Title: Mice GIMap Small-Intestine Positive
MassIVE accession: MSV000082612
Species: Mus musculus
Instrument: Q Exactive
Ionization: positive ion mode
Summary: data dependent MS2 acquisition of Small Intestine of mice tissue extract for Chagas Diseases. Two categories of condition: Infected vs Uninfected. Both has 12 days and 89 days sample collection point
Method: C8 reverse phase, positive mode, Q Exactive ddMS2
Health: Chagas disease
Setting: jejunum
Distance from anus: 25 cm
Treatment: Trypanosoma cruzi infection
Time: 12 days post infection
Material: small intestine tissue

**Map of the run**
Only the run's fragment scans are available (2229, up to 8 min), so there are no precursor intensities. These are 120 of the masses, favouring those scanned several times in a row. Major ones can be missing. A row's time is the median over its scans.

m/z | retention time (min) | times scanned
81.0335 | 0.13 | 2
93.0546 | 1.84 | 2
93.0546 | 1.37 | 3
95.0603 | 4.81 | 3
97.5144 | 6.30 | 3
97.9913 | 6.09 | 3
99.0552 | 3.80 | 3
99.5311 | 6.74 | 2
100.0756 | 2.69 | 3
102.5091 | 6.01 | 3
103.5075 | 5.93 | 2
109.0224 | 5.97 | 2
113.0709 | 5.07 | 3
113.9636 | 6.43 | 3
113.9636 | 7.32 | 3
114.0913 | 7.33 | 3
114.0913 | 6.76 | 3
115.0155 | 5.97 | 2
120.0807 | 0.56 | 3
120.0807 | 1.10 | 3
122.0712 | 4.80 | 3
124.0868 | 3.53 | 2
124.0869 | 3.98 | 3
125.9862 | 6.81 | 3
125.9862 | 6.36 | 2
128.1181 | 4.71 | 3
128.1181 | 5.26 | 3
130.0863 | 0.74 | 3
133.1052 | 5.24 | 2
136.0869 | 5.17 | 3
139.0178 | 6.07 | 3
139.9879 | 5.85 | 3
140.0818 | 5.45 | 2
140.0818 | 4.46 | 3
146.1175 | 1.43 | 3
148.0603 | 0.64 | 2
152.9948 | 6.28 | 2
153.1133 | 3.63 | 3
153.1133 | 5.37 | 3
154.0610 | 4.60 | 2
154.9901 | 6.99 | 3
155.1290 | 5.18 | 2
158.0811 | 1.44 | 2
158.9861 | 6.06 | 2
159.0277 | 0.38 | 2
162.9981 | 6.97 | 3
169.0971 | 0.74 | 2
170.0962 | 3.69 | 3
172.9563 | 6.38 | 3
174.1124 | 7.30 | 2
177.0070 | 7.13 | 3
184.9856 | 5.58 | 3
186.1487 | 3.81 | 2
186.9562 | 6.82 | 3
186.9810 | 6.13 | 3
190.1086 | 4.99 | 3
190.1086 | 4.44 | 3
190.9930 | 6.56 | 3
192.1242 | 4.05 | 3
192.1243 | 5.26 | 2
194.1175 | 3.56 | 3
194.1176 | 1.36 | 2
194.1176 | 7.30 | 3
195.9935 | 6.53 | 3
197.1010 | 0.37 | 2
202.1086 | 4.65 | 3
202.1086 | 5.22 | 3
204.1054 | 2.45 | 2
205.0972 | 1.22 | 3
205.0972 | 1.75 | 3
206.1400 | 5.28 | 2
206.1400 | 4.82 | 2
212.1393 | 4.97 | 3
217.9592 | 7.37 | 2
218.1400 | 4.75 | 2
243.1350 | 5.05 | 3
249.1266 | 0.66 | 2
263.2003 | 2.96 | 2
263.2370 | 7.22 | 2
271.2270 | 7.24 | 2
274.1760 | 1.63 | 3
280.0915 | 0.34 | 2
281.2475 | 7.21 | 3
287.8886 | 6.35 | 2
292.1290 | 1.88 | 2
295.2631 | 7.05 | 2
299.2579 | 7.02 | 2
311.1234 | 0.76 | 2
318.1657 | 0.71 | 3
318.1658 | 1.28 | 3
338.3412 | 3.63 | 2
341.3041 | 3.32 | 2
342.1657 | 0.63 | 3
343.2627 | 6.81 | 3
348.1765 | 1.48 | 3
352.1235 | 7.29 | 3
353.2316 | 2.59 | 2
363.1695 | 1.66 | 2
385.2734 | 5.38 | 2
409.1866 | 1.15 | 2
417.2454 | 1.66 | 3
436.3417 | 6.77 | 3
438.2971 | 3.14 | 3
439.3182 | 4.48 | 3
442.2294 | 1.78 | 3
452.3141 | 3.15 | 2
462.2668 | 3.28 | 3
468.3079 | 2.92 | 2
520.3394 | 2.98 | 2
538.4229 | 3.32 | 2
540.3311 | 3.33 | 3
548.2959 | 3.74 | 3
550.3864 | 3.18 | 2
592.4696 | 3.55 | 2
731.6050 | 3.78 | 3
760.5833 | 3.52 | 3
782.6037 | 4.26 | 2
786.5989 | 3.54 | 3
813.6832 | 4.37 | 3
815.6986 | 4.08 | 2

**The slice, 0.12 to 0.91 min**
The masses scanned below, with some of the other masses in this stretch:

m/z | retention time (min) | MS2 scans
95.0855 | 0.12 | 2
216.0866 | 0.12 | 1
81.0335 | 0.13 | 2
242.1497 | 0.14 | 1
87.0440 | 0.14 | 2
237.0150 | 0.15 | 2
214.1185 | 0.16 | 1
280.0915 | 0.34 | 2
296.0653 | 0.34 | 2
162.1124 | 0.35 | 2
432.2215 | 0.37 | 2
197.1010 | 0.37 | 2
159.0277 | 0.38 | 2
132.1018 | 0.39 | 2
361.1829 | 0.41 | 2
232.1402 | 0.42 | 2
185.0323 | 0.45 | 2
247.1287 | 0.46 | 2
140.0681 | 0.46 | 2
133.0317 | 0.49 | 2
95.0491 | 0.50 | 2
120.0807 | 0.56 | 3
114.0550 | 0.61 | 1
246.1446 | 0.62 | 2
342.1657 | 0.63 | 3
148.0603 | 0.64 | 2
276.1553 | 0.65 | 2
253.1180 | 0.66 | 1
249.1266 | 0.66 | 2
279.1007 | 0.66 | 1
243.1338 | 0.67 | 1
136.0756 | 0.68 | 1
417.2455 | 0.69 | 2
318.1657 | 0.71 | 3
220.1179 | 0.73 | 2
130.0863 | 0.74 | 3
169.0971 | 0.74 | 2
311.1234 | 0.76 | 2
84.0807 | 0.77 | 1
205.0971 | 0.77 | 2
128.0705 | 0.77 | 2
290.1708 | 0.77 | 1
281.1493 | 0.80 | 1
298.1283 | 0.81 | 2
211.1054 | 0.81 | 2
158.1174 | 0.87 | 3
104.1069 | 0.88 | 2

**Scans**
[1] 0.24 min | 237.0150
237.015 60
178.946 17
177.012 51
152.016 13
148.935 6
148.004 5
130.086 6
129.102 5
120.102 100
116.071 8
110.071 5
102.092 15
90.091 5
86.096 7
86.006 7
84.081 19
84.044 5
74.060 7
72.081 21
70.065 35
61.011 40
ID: Ion C10H9N2OS2+, likely [M+H]+ of C10H8N2OS2; structure open.

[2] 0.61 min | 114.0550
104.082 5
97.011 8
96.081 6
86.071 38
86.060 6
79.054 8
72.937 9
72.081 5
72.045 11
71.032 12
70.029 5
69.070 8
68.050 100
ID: Ion formula C5H8NO2+; adduct and structure open. Estimated probability 1.00. Likely class: Carboxylic acids and derivatives.
Assigned peaks:
68.050 = C4H6N+ (CH2O2 lost)
70.029 = C3H4NO+ (C2H4O lost)
72.045 = C3H6NO+ (C2H2O lost)
86.060 = C4H8NO+ (CO lost)
Candidates, with the chance of each:
0.35 1-Pyrroline-5-carboxylic acid, O=C(O)C1CCC=N1 as [M+H]+
0.05 4-hydroxyproline, O=C(O)C1CC(O)CN1 as [M+H-H2O]+
0.04 Propargylglycine, C#CCC(N)C(=O)O as [M+H]+
0.03 Acetic acid, 2-(prop-2-ynylamino)-, C#CCNCC(=O)O as [M+H]+
0.53 other

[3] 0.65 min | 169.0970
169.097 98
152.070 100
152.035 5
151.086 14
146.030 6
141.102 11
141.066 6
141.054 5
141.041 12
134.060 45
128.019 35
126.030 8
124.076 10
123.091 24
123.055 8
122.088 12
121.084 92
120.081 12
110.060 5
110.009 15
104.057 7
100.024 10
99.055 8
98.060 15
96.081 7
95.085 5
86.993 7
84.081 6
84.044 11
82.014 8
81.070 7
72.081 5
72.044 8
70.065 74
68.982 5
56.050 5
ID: Ion formula C8H13N2O2+; adduct and structure open. Estimated probability 0.96.
Assigned peaks:
56.050 = C3H6N+
70.065 = C4H8N+ (C4H5NO2 lost)
72.044 = C3H6NO+ (C5H7NO lost)
72.081 = C4H10N+ (C4H3NO2 lost)
81.070 = C6H9+ (C2H4N2O2 lost)
84.044 = C4H6NO+ (C4H7NO lost)
84.081 = C5H10N+ (C3H3NO2 lost)
95.085 = C7H11+ (CH2N2O2 lost)
96.081 = C6H10N+ (C2H3NO2 lost)
98.060 = C5H8NO+ (C3H5NO lost)
99.055 = C4H7N2O+ (C4H6O lost)
110.060 = C6H8NO+ (C2H5NO lost)
123.055 = C6H7N2O+ (C2H6O lost)
123.091 = C7H11N2+ (CH2O2 lost)
124.076 = C7H10NO+ (CH3NO lost)
134.060 = C8H8NO+ (H2O + NH3 lost)
141.066 = C6H9N2O2+ (C2H4 lost)
141.102 = C7H13N2O+ (CO lost)
151.086 = C8H11N2O+ (H2O lost)
152.070 = C8H10NO2+ (NH3 lost)
169.097 = precursor
Candidates for C8H12N2O2 [M+H]+, with the chance of each:
0.30 Cyclo(-Ala-Pro), CC1N=C(O)C2CCCN2C1=O
0.18 N-prop-2-enoylpyrrolidine-2-carboxamide, C=CC(=O)NC(=O)C1CCCN1
0.52 other

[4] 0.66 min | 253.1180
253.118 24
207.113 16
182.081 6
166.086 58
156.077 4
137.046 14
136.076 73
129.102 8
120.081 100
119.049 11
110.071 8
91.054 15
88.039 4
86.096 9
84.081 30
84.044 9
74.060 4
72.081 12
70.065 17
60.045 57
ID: Level 3: C12H16N2O4 | [M+H]+ | Ser-phe or isomer | c1ccc(CC(NC(=O)C(N)CO)C(=O)O)cc1. (Organic acids and derivatives > Carboxylic acids and derivatives).
Assigned peaks:
60.045 = C2H6NO+
70.065 = C4H8N+
72.081 = C4H10N+
74.060 = C3H8NO+
84.044 = C4H6NO+
84.081 = C5H10N+
86.096 = C5H12N+
88.039 = C3H6NO2+
120.081 = C8H10N+
129.102 = C6H13N2O+
136.076 = C8H10NO+
166.086 = C9H12NO2+ (C3H5NO2 lost)
207.113 = C11H15N2O2+ (CH2O2 lost)
253.118 = precursor

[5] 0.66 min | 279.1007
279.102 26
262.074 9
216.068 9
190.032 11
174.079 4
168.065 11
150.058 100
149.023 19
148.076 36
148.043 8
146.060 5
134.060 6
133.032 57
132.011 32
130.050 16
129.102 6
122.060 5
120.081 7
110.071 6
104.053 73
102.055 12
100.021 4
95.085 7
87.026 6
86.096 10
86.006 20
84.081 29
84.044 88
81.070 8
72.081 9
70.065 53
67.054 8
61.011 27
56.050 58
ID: C10H18N2O5S, [M+H]+: gamma-Glutamylmethionine or an isomer (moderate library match). CSCCC(N=C(O)CCC(N)C(=O)O)C(=O)O. Compound class: Organic acids and derivatives / Carboxylic acids and derivatives.
Assigned peaks:
56.050 = C3H6N+
61.011 = C2H5S+
84.044 = C4H6NO+
87.026 = C4H7S+
102.055 = C4H8NO2+
104.053 = C4H10NS+
122.060 = C7H8NO+
130.050 = C5H8NO3+
133.032 = C5H9O2S+
150.058 = C5H12NO2S+
168.065 = C8H10NO3+
216.068 = C9H14NO3S+ (CH5NO2 lost)
262.074 = C10H16NO5S+ (NH3 lost)
279.102 = precursor

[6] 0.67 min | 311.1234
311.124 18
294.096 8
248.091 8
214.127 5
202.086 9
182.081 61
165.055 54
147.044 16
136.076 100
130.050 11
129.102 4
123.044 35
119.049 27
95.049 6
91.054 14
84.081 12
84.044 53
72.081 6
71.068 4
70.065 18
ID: C14H18N2O6, seen as [M+H]+. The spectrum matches Glutamyltyrosine, NC(CCC(=O)NC(Cc1ccc(O)cc1)C(=O)O)C(=O)O (MSI level 2). Regioisomers cannot be ruled out by MS2. Compound class: Organic acids and derivatives > Carboxylic acids and derivatives.
Assigned peaks:
84.044 = C4H6NO+
91.054 = C7H7+ benzyl/tropylium
95.049 = C6H7O+
119.049 = C8H7O+
123.044 = C7H7O2+
130.050 = C5H8NO3+
136.076 = C8H10NO+ tyrosine immonium
147.044 = C9H7O2+
165.055 = C9H9O3+
182.081 = C9H12NO3+
202.086 = C12H12NO2+
248.091 = C13H14NO4+ (CH5NO2 lost)
294.096 = C14H16NO6+ (NH3 lost)
311.124 = precursor

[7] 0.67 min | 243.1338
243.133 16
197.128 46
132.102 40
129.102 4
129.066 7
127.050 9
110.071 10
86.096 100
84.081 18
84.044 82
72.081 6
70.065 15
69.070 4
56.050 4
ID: Ion formula C11H19N2O4+; adduct and structure open. Estimated probability 1.00. Likely class: Carboxylic acids and derivatives.
Assigned peaks:
56.050 = C3H6N+
69.070 = C5H9+
70.065 = C4H8N+
72.081 = C4H10N+
84.044 = C4H6NO+
84.081 = C5H10N+
86.096 = C5H12N+
127.050 = C5H7N2O2+
129.066 = C5H9N2O2+
129.102 = C6H13N2O+
132.102 = C6H14NO2+
197.128 = C10H17N2O2+ (CH2O2 lost)
243.133 = precursor

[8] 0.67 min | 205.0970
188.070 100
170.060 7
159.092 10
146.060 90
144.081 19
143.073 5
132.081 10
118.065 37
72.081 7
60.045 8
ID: Tryptophan, C11H12N2O2, [M+H]+, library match (level 2). SMILES NC(Cc1c[nH]c2ccccc12)C(=O)O. (Indoles and derivatives).
Assigned peaks:
118.065 = C8H8N+ (C3H5NO2 lost)
132.081 = C9H10N+ (C2H3NO2 lost)
144.081 = C10H10N+ (CH3NO2 lost)
146.060 = C9H8NO+ (C2H5NO lost)
159.092 = C10H11N2+ tryptophan immonium
170.060 = C11H8NO+ (H2O + NH3 lost)
188.070 = C11H10NO2+ (NH3 lost)

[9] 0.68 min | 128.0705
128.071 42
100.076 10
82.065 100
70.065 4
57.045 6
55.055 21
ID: Ion C6H10NO2+, likely [M+H]+ of C6H9NO2; structure open. Estimated probability 0.84.
Assigned peaks:
55.055 = C4H7+ (C2H3NO2 lost)
70.065 = C4H8N+ (C2H2O2 lost)
82.065 = C5H8N+ (CH2O2 lost)
100.076 = C5H10NO+ (CO lost)
128.071 = precursor
Candidates for C6H9NO2 [M+H]+, with the chance of each:
0.15 2,3,4,5-tetrahydropyridine-2-carboxylic acid, O=C(O)C1CCCC=N1
0.85 other

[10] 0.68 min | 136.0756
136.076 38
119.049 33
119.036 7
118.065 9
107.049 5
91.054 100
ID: Ion formula C8H10NO+; adduct and structure open. Possibly formed in the source. Estimated probability 1.00.
Assigned peaks:
91.054 = C7H7+ (CH3NO lost)
107.049 = C7H7O+ (CH3N lost)
118.065 = C8H8N+ (H2O lost)
119.049 = C8H7O+ (NH3 lost)
136.076 = precursor

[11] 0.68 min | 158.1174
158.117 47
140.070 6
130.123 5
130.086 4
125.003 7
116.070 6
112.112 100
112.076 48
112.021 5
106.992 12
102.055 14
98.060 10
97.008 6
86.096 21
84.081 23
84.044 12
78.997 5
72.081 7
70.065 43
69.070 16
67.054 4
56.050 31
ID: Ion formula C8H16NO2+; adduct and structure open. Estimated probability 0.96.
Assigned peaks:
56.050 = C3H6N+
67.054 = C5H7+ (C3H9NO2 lost)
69.070 = C5H9+ (C3H7NO2 lost)
70.065 = C4H8N+ (C4H8O2 lost)
72.081 = C4H10N+ (C4H6O2 lost)
84.044 = C4H6NO+ (C4H10O lost)
84.081 = C5H10N+ (C3H6O2 lost)
86.096 = C5H12N+ (C3H4O2 lost)
98.060 = C5H8NO+ (C3H8O lost)
102.055 = C4H8NO2+ (C4H8 lost)
112.076 = C6H10NO+ (C2H6O lost)
112.112 = C7H14N+ (CH2O2 lost)
116.070 = C5H10NO2+ (C3H6 lost)
130.086 = C6H12NO2+ (C2H4 lost)
130.123 = C7H16NO+ (CO lost)
158.117 = precursor

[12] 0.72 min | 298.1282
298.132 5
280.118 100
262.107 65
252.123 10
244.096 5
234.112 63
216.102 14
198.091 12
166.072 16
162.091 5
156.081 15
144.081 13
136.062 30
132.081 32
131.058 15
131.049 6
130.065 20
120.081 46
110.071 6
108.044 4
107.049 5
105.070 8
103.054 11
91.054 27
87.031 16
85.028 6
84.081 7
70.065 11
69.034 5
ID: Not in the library, but it fragments like a known compound (O=CC(NC(Cc1ccccc1)C(=O)O)C(O)C(O)C(O)CO) offset by -30.0106 = -CH2O. So [M+H]+ of C14H19NO6. The formula is firmer than the structure.
Assigned peaks:
69.034 = C4H5O+
85.028 = C4H5O2+
91.054 = C7H7+
103.054 = C8H7+
105.070 = C8H9+
107.049 = C7H7O+
120.081 = C8H10N+
130.065 = C9H8N+
131.049 = C9H7O+
132.081 = C9H10N+
144.081 = C10H10N+
156.081 = C11H10N+
162.091 = C10H12NO+
198.091 = C13H12NO+
216.102 = C13H14NO2+
234.112 = C13H16NO3+ (CH2O2 + H2O lost)
244.096 = C14H14NO3+ (3 H2O lost)
252.123 = C13H18NO4+ (CH2O2 lost)
262.107 = C14H16NO4+ (2 H2O lost)
280.118 = C14H18NO5+ (H2O lost)
298.132 = precursor

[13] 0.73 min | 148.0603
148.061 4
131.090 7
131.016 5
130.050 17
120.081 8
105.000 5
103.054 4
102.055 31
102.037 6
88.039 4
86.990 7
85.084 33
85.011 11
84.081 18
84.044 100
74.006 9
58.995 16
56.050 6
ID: glutamic acid, NC(CCC(=O)O)C(=O)O; C5H9NO4, [M+H]+. No standard was run. Estimated probability 0.95. Likely class: Carboxylic acids and derivatives.
Assigned peaks:
56.050 = C3H6N+ (C2H4O4 lost)
84.044 = C4H6NO+ (CH2O2 + H2O lost)
88.039 = C3H6NO2+ (C2H4O2 lost)
102.055 = C4H8NO2+ (CH2O2 lost)
130.050 = C5H8NO3+ (H2O lost)
148.061 = precursor
Candidates for C5H9NO4 [M+H]+, with the chance of each:
0.95 glutamic acid, NC(CCC(=O)O)C(=O)O
0.05 other

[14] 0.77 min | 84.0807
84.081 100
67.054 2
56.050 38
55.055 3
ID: Ion formula C5H10N+; adduct and structure open. Estimated probability 1.00.
Assigned peaks:
55.055 = C4H7+ (CH3N lost)
56.050 = C3H6N+ (C2H4 lost)
67.054 = C5H7+ (NH3 lost)
84.081 = precursor

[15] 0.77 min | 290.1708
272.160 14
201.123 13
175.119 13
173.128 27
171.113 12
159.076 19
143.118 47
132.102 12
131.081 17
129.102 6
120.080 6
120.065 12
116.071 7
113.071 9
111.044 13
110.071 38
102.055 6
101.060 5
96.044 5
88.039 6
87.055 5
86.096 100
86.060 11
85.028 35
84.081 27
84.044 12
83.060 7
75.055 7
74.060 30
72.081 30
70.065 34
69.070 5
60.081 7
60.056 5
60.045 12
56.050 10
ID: Ion C12H24N3O5+, likely [M+H]+ of C12H23N3O5; structure open. Estimated probability 0.99.
Assigned peaks:
56.050 = C3H6N+
60.045 = C2H6NO+
60.081 = C3H10N+
69.070 = C5H9+
70.065 = C4H8N+
72.081 = C4H10N+
74.060 = C3H8NO+
75.055 = C2H7N2O+
83.060 = C4H7N2+
84.044 = C4H6NO+
84.081 = C5H10N+
85.028 = C4H5O2+
86.060 = C4H8NO+
86.096 = C5H12N+
87.055 = C3H7N2O+
88.039 = C3H6NO2+
96.044 = C5H6NO+
101.060 = C5H9O2+
102.055 = C4H8NO2+
110.071 = C5H8N3+
111.044 = C6H7O2+
113.071 = C5H9N2O+
116.071 = C5H10NO2+
120.065 = C4H10NO3+
120.080 = C8H10N+
129.102 = C6H13N2O+
131.081 = C5H11N2O2+
132.102 = C6H14NO2+
143.118 = C7H15N2O+
159.076 = C6H11N2O3+
171.113 = C8H15N2O2+
173.128 = C8H17N2O2+
201.123 = C9H17N2O3+ (C3H7NO2 lost)
272.160 = C12H22N3O4+ (H2O lost)
Candidates for C12H23N3O5 [M+H]+, with the chance of each:
0.08 Gly-Thr-Ile, CCC(C)C(NC(=O)C(NC(=O)CN)C(C)O)C(=O)O
0.04 Ser-Ala-Ile, CCC(C)C(NC(=O)C(C)NC(=O)C(N)CO)C(=O)O
0.04 Gly-Ile-Thr, CCC(C)C(NC(=O)CN)C(=O)NC(C(=O)O)C(C)O
0.84 other

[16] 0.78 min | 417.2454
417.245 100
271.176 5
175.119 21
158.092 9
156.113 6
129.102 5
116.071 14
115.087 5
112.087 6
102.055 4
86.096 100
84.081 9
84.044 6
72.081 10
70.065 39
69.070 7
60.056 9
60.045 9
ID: Ion C17H33N6O6+, likely [M+H]+ of C17H32N6O6; structure open. Estimated probability 1.00. Likely class: Polypeptides.
Assigned peaks:
60.045 = C2H6NO+
69.070 = C5H9+
70.065 = C4H8N+
72.081 = C4H10N+
84.044 = C4H6NO+
84.081 = C5H10N+
86.096 = C5H12N+
102.055 = C4H8NO2+
112.087 = C5H10N3+
115.087 = C5H11N2O+
116.071 = C5H10NO2+
129.102 = C6H13N2O+
156.113 = C7H14N3O+
158.092 = C6H12N3O2+
175.119 = C6H15N4O2+
271.176 = C12H23N4O3+
417.245 = precursor

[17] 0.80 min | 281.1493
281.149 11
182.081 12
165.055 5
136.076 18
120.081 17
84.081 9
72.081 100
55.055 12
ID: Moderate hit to Val-Tyr, CC(C)C(N)C(=O)NC(Cc1ccc(O)cc1)C(=O)O; C14H20N2O4 as [M+H]+. The formula is firmer than the structure. Compound class: Organic acids and derivatives > Carboxylic acids and derivatives.
Assigned peaks:
55.055 = C4H7+
72.081 = C4H10N+
136.076 = C8H10NO+
165.055 = C9H9O3+
182.081 = C9H12NO3+ (C5H9NO lost)
281.149 = precursor

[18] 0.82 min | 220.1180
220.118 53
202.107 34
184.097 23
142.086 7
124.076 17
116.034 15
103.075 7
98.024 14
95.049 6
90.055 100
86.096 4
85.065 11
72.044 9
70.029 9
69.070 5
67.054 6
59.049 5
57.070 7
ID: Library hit: pantothenic acid; C9H17NO5; [M+H]+; CC(C)(CO)C(O)C(=O)NCCC(=O)O. Belongs to Organic oxygen compounds > Organooxygen compounds.
Assigned peaks:
57.070 = C4H9+
59.049 = C3H7O+
67.054 = C5H7+
69.070 = C5H9+
70.029 = C3H4NO+
72.044 = C3H6NO+
85.065 = C5H9O+
86.096 = C5H12N+
90.055 = C3H8NO2+
95.049 = C6H7O+
98.024 = C4H4NO2+
103.075 = C5H11O2+
116.034 = C4H6NO3+
124.076 = C7H10NO+
142.086 = C7H12NO2+ (C2H6O3 lost)
184.097 = C9H14NO3+ (2 H2O lost)
202.107 = C9H16NO4+ (H2O lost)
220.118 = precursor

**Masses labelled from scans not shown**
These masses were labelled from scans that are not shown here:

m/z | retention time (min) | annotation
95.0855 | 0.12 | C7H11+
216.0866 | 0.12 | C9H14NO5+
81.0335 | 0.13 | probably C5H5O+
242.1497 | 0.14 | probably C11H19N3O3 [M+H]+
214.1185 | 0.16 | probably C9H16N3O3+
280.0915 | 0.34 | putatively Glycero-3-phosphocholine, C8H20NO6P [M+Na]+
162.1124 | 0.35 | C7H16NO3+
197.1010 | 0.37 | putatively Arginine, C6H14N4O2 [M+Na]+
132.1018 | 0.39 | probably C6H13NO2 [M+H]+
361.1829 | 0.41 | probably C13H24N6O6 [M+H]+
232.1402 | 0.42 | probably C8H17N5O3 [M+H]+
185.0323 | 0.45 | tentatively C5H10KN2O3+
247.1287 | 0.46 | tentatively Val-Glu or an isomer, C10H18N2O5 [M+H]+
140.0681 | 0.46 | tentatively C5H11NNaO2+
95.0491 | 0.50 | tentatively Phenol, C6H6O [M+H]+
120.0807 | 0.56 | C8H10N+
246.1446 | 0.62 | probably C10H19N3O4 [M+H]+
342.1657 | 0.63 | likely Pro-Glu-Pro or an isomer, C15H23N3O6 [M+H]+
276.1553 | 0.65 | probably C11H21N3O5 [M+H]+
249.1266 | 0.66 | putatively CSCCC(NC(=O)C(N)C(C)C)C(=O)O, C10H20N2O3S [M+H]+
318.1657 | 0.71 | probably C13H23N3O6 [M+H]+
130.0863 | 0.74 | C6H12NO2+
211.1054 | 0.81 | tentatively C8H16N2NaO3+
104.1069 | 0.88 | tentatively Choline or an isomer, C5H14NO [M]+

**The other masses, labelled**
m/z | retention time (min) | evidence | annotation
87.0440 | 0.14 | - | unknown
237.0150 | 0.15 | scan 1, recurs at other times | probably C10H8N2OS2 [M+H]+ (perhaps background, or a peak's tail)
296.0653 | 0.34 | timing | probably [M+K]+ of the molecule that gives 280.0915 (putatively Glycero-3-phosphocholine)
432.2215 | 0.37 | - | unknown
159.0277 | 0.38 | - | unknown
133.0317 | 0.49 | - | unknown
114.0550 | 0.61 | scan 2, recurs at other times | C5H8NO2+ (perhaps background, or a peak's tail)
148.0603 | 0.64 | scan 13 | glutamic acid, C5H9NO4 [M+H]+
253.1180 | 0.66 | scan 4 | tentatively Ser-phe or an isomer, C12H16N2O4 [M+H]+
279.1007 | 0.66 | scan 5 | tentatively gamma-Glutamylmethionine or an isomer, C10H18N2O5S [M+H]+
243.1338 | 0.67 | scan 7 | C11H19N2O4+
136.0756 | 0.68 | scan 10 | C8H10NO+
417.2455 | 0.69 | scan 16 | probably C17H32N6O6 [M+H]+
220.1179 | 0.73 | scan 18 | putatively pantothenic acid, C9H17NO5 [M+H]+
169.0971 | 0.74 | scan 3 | C8H13N2O2+
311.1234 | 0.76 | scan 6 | putatively Glutamyltyrosine, C14H18N2O6 [M+H]+
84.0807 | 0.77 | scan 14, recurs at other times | C5H10N+ (perhaps background, or a peak's tail)
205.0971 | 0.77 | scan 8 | putatively Tryptophan, C11H12N2O2 [M+H]+
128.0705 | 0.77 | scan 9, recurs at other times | probably C6H9NO2 [M+H]+ (perhaps background, or a peak's tail)
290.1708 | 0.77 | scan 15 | probably C12H23N3O5 [M+H]+
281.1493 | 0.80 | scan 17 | tentatively Val-Tyr or an isomer, C14H20N2O4 [M+H]+
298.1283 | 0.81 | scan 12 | probably C14H19NO6 [M+H]+
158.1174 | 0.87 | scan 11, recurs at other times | C8H16NO2+ (perhaps background, or a peak's tail)

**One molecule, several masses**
- At 0.34 min, 2 masses probably come from one molecule, putatively Glycero-3-phosphocholine (C8H20NO6P): 280.0915 [M+Na]+ and 296.0653 [M+K]+.